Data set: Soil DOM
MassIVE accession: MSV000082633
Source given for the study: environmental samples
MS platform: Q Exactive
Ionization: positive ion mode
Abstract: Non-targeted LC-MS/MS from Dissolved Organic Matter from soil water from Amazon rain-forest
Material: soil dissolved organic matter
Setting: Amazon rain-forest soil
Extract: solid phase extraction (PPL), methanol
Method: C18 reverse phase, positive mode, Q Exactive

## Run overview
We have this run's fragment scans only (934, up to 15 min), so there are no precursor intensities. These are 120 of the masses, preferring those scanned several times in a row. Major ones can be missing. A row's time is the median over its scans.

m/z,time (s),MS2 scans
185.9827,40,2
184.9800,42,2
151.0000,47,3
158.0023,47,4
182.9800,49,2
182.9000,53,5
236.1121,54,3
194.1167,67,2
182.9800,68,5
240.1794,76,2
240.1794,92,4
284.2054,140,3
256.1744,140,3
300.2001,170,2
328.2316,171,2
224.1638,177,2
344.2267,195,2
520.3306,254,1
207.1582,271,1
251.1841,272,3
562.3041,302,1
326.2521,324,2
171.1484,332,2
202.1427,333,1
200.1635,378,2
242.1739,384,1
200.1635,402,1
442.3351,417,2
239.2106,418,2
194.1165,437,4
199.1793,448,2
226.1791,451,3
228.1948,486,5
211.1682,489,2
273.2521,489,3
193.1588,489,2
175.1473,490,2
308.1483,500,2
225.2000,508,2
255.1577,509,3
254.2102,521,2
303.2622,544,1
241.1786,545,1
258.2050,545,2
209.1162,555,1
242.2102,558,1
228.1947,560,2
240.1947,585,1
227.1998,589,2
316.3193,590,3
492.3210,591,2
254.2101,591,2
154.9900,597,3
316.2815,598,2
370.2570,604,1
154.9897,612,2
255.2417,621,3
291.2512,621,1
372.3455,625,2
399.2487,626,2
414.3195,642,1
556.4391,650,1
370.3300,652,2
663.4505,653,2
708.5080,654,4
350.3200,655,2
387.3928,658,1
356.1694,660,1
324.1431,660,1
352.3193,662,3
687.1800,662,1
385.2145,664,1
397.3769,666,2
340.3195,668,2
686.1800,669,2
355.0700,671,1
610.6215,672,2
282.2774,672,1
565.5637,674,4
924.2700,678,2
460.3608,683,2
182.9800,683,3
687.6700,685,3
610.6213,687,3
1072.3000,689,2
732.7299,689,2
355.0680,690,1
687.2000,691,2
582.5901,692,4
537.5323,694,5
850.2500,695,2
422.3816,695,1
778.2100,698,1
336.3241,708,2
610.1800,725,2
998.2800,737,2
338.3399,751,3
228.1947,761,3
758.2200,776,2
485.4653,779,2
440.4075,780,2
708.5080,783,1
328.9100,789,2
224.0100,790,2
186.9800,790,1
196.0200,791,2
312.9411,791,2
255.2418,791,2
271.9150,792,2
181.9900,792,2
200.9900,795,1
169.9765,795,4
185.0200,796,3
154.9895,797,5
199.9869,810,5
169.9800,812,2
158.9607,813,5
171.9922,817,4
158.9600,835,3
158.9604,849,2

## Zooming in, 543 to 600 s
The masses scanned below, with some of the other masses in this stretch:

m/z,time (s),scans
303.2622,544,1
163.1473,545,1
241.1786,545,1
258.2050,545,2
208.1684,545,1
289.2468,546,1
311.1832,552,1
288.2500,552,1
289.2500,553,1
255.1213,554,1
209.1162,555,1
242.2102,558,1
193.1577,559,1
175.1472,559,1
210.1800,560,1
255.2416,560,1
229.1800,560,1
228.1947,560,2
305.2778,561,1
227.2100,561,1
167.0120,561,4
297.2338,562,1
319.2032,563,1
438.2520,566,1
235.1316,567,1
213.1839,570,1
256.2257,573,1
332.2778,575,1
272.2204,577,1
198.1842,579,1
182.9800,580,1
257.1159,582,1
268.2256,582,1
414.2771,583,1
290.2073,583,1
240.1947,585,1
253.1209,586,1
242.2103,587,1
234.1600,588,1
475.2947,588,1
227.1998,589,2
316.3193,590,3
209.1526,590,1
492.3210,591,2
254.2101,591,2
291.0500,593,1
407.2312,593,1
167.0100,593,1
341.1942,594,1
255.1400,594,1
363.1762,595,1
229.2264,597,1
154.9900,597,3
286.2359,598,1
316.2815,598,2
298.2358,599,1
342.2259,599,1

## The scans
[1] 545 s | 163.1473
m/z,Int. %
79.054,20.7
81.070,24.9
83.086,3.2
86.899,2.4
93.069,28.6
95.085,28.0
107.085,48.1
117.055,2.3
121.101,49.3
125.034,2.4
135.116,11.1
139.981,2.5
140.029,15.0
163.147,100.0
Ion formula C12H19+; adduct and structure open. May be an in-source fragment. Confidence 1.00.
Peak formulas, by exact mass: 79.054 C6H7+ loss of C6H12 | 81.070 C6H9+ loss of C6H10 | 83.086 C6H11+ loss of C6H8 | 93.069 C7H9+ loss of C5H10 | 95.085 C7H11+ loss of C5H8 | 107.085 C8H11+ loss of C4H8 | 121.101 C9H13+ loss of C3H6 | 135.116 C10H15+ loss of C2H4 | 163.147 precursor

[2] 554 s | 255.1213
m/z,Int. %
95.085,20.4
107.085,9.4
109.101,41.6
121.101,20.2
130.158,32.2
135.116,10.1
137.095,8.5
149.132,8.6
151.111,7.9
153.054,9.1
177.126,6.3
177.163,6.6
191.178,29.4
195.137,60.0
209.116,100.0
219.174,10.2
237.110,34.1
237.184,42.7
Likely formula C13H18O5 ([M+H]+, ion C13H19O5+). Confidence 0.94.
Peak formulas, by exact mass: 95.085 C7H11+ loss of C6H8O5 | 107.085 C8H11+ loss of C5H8O5 | 109.101 C8H13+ loss of C5H6O5 | 121.101 C9H13+ loss of C4H6O5 | 135.116 C10H15+ loss of C3H4O5 | 137.095 C9H13O+ loss of C4H6O4 | 149.132 C11H17+ loss of C2H2O5 | 151.111 C10H15O+ loss of C3H4O4 | 153.054 C8H9O3+ loss of C5H10O2 | 177.126 C12H17O+ loss of CH2O4 | 209.116 C12H17O3+ loss of CH2O2 | 237.110 C13H17O4+ loss of H2O

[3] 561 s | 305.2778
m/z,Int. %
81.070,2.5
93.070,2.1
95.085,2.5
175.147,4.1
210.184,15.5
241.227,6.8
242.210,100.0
Ion formula probably C16H37N2O3+. Another ion of the same compound would help confirm this. Confidence 0.60.
Peak formulas, by exact mass: 210.184 C13H24NO+ | 241.227 C14H29N2O+ | 242.210 C14H28NO2+

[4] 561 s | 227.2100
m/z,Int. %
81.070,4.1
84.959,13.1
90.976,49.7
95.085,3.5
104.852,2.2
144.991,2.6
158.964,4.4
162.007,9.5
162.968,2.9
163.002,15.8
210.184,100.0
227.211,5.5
Ion formula probably C13H27N2O+. Confidence 0.79.
Peak formulas, by exact mass: 81.070 C6H9+ loss of C7H18N2O | 210.184 C13H24NO+ loss of NH3 | 227.211 precursor

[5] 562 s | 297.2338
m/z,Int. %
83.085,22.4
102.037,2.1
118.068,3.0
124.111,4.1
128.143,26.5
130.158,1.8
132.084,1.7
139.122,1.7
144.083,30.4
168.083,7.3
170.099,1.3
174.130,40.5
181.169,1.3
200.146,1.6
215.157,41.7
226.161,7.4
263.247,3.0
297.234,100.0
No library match. Tentative formulas, best first: C17H33N2S+ 0.28. Low-mass fragments fit 128.143 C8H18N+, 124.111 C8H14N+, 83.085 C6H11+.

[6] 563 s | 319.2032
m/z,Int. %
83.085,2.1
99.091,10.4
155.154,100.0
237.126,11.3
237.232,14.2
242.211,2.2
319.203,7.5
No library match. Tentative formulas, best first: C15H31N2O3S+ 0.46. Low-mass fragments fit 155.154 C9H19N2+, 99.091 C5H11N2+.

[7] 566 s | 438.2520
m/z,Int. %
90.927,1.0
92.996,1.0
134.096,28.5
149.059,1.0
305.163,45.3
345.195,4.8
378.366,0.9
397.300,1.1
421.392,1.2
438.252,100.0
Likely formula C29H31N3O ([M+H]+, ion C29H32N3O+). Confidence 0.91.
Peak formulas, by exact mass: 134.096 C9H12N+ | 305.163 C20H21N2O+ loss of C9H11N | 345.195 C23H25N2O+ loss of C6H7N | 438.252 precursor

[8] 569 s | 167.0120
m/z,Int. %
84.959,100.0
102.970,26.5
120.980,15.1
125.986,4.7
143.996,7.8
Likely inorganic or metal-containing ion. Confidence 0.80.

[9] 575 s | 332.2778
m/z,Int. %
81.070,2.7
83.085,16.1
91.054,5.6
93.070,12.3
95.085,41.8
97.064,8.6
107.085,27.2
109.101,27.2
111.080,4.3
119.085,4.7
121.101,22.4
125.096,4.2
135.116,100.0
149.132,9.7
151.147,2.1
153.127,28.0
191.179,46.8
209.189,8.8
Likely formula C18H34O4 ([M+NH4]+, ion C18H38NO4+). Confidence 0.89.
Candidates for C18H34O4 [M+NH4]+, with the chance of each: CC(C)CC(C)(C#CC(C)(CC(C)C)OCCO)OCCO, p=29% | other, p=71%
Peak formulas, by exact mass: 83.085 C6H11+ | 91.054 C7H7+ | 93.070 C7H9+ | 95.085 C7H11+ | 97.064 C6H9O+ | 107.085 C8H11+ | 109.101 C8H13+ | 111.080 C7H11O+ | 119.085 C9H11+ | 121.101 C9H13+ | 125.096 C8H13O+ | 135.116 C10H15+ | 149.132 C11H17+ | 153.127 C10H17O+

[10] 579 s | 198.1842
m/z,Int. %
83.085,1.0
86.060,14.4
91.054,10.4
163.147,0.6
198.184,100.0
A weak lead: FA 11:1 amide of methylamine, C12H23NO, [M+H]+. Confidence 0.52.
Peak formulas, by exact mass: 83.085 C6H11+ loss of C6H13NO | 86.060 C4H8NO+ loss of C8H16 | 91.054 C7H7+ | 163.147 C12H19+ loss of H2O + NH3 | 198.184 precursor

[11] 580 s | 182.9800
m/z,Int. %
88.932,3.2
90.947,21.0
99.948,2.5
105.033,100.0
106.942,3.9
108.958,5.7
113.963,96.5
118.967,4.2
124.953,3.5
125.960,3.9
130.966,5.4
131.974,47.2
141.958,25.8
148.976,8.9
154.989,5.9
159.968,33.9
Likely inorganic or metal-containing ion. Confidence 0.80.

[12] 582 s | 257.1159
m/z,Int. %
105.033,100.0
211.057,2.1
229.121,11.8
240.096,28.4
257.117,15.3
Ion formula C16H17O3+; adduct and structure open. Confidence 0.99.
Peak formulas, by exact mass: 105.033 C7H5O+ loss of C9H12O2 | 229.121 C15H17O2+ loss of CO | 257.117 precursor

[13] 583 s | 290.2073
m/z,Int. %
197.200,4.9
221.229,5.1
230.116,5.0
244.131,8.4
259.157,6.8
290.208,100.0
Ion formula C16H29NNaO2+; adduct and structure open. Another ion of the same compound would help confirm this.

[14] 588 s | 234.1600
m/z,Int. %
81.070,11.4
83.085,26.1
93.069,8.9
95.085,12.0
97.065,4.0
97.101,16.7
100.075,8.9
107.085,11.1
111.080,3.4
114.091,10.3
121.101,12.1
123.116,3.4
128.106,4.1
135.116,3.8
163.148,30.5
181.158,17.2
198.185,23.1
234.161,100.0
Ion formula probably C12H25ClNO+. This scan alone may not settle the call. Confidence 0.70.
Peak formulas, by exact mass: 81.070 C6H9+ | 83.085 C6H11+ loss of C6H14ClNO | 93.069 C7H9+ | 95.085 C7H11+ | 97.065 C6H9O+ | 97.101 C7H13+ loss of C5H12ClNO | 100.075 C5H10NO+ loss of C7H15Cl | 107.085 C8H11+ | 111.080 C7H11O+ | 114.091 C6H12NO+ loss of C6H13Cl | 121.101 C9H13+ | 123.116 C9H15+ | 128.106 C7H14NO+ loss of C5H11Cl | 198.185 C12H24NO+ loss of HCl | 234.161 precursor

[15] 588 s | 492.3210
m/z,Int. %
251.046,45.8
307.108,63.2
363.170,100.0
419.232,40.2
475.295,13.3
[M+NH4]+ of C28H43O4P; best candidate, uncertain: bis(2,4-ditert-butylphenyl) hydrogen phosphate, CC(C)(C)c1ccc(OP(=O)(O)Oc2ccc(C(C)(C)C)cc2C(C)(C)C)c(C(C)(C)C)c1. Confidence 0.64. Class: Organic phosphoric acids and derivatives.
Candidates for C28H43O4P [M+NH4]+, with the chance of each: bis(2,4-ditert-butylphenyl) hydrogen phosphate, CC(C)(C)c1ccc(OP(=O)(O)Oc2ccc(C(C)(C)C)cc2C(C)(C)C)c(C(C)(C)C)c1, p=64% | bis(2,6-ditert-butylphenyl) hydrogen phosphate, CC(C)(C)c1cccc(C(C)(C)C)c1OP(=O)(O)Oc1c(C(C)(C)C)cccc1C(C)(C)C, p=4% | bis(3,5-ditert-butylphenyl) hydrogen phosphate, CC(C)(C)c1cc(OP(=O)(O)Oc2cc(C(C)(C)C)cc(C(C)(C)C)c2)cc(C(C)(C)C)c1, p=3% | other, p=29%
Peak formulas, by exact mass: 251.046 C12H12O4P+ | 307.108 C16H20O4P+ loss of C12H27N | 363.170 C20H28O4P+ loss of C8H19N | 419.232 C24H36O4P+ loss of C4H11N | 475.295 C28H44O4P+ loss of NH3

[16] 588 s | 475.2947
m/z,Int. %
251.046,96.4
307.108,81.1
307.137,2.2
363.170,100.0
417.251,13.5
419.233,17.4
Elutes with scan 15, and the two masses fit one molecule, C28H43O4P, as [M+NH4]+ there and [M+H]+ here. [M+H]+ of C28H43O4P; best candidate, uncertain: bis(2,4-ditert-butylphenyl) hydrogen phosphate, CC(C)(C)c1ccc(OP(=O)(O)Oc2ccc(C(C)(C)C)cc2C(C)(C)C)c(C(C)(C)C)c1. Confidence 0.59.
Candidates for C28H43O4P [M+H]+, with the chance of each: bis(2,4-ditert-butylphenyl) hydrogen phosphate, CC(C)(C)c1ccc(OP(=O)(O)Oc2ccc(C(C)(C)C)cc2C(C)(C)C)c(C(C)(C)C)c1, p=59% | other, p=41%
Peak formulas, by exact mass: 251.046 C12H12O4P+ | 307.108 C16H20O4P+ loss of C12H24 | 363.170 C20H28O4P+ loss of C8H16 | 419.233 C24H36O4P+ loss of C4H8

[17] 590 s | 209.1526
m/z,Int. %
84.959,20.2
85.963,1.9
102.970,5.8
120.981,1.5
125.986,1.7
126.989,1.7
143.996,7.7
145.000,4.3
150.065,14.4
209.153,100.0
Ion formula probably C13H21O2+. May be an in-source fragment.

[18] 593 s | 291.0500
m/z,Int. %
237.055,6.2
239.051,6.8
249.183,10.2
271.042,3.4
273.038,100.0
Ion formula probably C14H11O7+. Confidence 0.66.
Peak formulas, by exact mass: 273.038 C14H9O6+ loss of H2O

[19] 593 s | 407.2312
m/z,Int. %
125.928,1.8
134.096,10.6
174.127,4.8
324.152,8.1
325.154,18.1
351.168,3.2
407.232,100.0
Ion formula probably C25H31N2O3+. Confidence 0.52.
Candidates for C25H30N2O3 [M+H]+, with the chance of each: CCc1ccc2c(c1)C(C)(C)C1(C=Cc3ccc(OC)c(OC)c3)NC(=O)CCN21, p=12% | other, p=88%
Peak formulas, by exact mass: 134.096 C9H12N+ | 174.127 C12H16N+ | 325.154 C19H21N2O3+ loss of C6H10 | 351.168 C21H23N2O3+ loss of C4H8 | 407.232 precursor

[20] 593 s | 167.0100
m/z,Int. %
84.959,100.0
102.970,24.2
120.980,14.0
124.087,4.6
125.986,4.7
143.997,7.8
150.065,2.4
Likely calcium adduct ion: CaC3H8N2O2Na+. Confidence 0.86.

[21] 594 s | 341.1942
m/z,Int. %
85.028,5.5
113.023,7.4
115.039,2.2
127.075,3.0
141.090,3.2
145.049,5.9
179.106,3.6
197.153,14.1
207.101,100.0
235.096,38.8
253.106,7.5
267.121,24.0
Likely formula C18H28O6 ([M+H]+, ion C18H29O6+). Confidence 0.90.
Peak formulas, by exact mass: 85.028 C4H5O2+ | 113.023 C5H5O3+ | 145.049 C6H9O4+ loss of C12H20O2 | 197.153 C12H21O2+ loss of C6H8O4 | 207.101 C12H15O3+ loss of C6H14O3 | 253.106 C13H17O5+ loss of C5H12O | 267.121 C14H19O5+ loss of C4H10O

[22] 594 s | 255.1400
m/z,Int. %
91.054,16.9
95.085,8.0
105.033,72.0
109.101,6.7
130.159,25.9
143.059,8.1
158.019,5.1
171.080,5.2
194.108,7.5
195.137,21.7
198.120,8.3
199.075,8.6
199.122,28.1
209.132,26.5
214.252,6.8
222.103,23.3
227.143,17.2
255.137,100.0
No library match. No formula scored well. Low-mass fragments fit 109.101 C8H13+, 95.085 C7H11+, 91.054 C7H7+. Possible markers: 91.054 (benzyl or tropylium).

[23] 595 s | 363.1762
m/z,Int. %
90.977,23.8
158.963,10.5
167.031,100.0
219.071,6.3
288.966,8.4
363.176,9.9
Appears at about the same time as scan 21, and together they fit one molecule, C18H28O6, as [M+H]+ there and [M+Na]+ here. The ion is then C18H28NaO6+.
Peak formulas, by exact mass: 167.031 C6H8NaO4+ loss of C12H20O2 | 363.176 precursor

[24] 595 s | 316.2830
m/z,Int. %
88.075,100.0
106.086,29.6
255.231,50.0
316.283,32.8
Likely N,N-bis(2-hydroxyethyl)tetradecanamide, CCCCCCCCCCCCCC(=O)N(CCO)CCO or a close isomer (C18H37NO3, [M+H]+). Confidence 0.72. Class: Fatty Acyls.
Peak formulas, by exact mass: 88.075 C4H10NO+ | 106.086 C4H12NO2+ | 255.231 C16H31O2+ loss of C2H7NO | 316.283 precursor

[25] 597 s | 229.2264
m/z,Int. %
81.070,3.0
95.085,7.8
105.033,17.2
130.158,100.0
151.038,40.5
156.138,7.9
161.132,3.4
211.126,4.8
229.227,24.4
Likely formula C13H28N2O ([M+H]+, ion C13H29N2O+). Confidence 0.97.
Candidates for C13H28N2O [M+H]+, with the chance of each: 1,1,3-tributylurea, CCCCNC(=O)N(CCCC)CCCC, p=22% | other, p=78%
Peak formulas, by exact mass: 95.085 C7H11+ | 130.158 C8H20N+ loss of C5H9NO | 156.138 C9H18NO+ loss of C4H11N | 229.227 precursor

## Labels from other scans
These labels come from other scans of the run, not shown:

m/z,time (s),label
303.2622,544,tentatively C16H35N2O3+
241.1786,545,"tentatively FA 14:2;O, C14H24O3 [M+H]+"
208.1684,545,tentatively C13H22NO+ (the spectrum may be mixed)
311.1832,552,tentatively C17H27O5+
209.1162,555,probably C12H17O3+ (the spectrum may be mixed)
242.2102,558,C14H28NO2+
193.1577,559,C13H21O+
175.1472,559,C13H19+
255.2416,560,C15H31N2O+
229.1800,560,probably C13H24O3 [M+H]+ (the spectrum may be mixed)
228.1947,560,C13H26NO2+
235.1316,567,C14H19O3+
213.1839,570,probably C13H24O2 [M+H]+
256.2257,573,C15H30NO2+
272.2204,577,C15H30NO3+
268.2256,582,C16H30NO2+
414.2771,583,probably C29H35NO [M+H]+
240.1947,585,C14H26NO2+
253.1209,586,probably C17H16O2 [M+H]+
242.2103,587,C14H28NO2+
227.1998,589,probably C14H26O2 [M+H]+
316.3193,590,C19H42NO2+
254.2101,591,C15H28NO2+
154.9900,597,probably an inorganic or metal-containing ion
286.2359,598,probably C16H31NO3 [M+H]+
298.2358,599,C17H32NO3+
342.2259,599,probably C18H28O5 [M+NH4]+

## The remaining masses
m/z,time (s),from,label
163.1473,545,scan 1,C12H19+
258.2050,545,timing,probably [M+NH4]+ of the molecule that gives 241.1786 (tentatively FA 14:2;O)
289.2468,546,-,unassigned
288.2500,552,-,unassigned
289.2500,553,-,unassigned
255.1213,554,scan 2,probably C13H18O5 [M+H]+
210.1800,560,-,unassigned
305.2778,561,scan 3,tentatively C16H37N2O3+
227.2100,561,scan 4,tentatively C13H27N2O+
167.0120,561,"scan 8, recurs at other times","probably an inorganic or metal-containing ion (perhaps background, or a peak's tail)"
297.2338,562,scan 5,unassigned
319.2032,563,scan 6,unassigned
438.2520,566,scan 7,probably C29H31N3O [M+H]+
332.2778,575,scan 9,probably C18H34O4 [M+NH4]+
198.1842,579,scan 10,"tentatively FA 11:1 amide of methylamine, C12H23NO [M+H]+"
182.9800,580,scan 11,probably an inorganic or metal-containing ion
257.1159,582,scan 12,C16H17O3+
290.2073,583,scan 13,probably C16H29NNaO2+
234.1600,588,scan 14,tentatively C12H25ClNO+
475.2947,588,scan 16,"tentatively bis(2,4-ditert-butylphenyl) hydrogen phosphate, C28H43O4P [M+H]+, usually a lab contaminant"
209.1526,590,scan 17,tentatively C13H21O2+
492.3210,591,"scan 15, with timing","probably [M+NH4]+ of the molecule that gives 475.2947 (C28H43O4P), usually a lab contaminant"
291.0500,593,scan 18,tentatively C14H11O7+
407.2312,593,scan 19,tentatively C25H31N2O3+
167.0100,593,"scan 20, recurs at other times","probably a calcium adduct ion (perhaps background, or a peak's tail)"
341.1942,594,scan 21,probably C18H28O6 [M+H]+
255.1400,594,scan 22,unassigned
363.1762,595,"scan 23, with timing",probably [M+Na]+ of the molecule that gives 341.1942 (C18H28O6)
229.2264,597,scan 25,probably C13H28N2O [M+H]+
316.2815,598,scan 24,"likely N,N-bis(2-hydroxyethyl)tetradecanamide or an isomer, C18H37NO3 [M+H]+, usually a lab contaminant"

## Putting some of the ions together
- At 545 s, 2 masses probably come from one molecule, tentatively FA 14:2;O (C14H24O3): 241.1786 [M+H]+ and 258.2050 [M+NH4]+.
- At 588 s, 2 masses probably come from one molecule, tentatively bis(2,4-ditert-butylphenyl) hydrogen phosphate (C28H43O4P), usually a lab contaminant: 475.2947 [M+H]+ and 492.3210 [M+NH4]+.
- At 594 s, 2 masses probably come from one molecule, C18H28O6: 341.1942 [M+H]+ and 363.1762 [M+Na]+.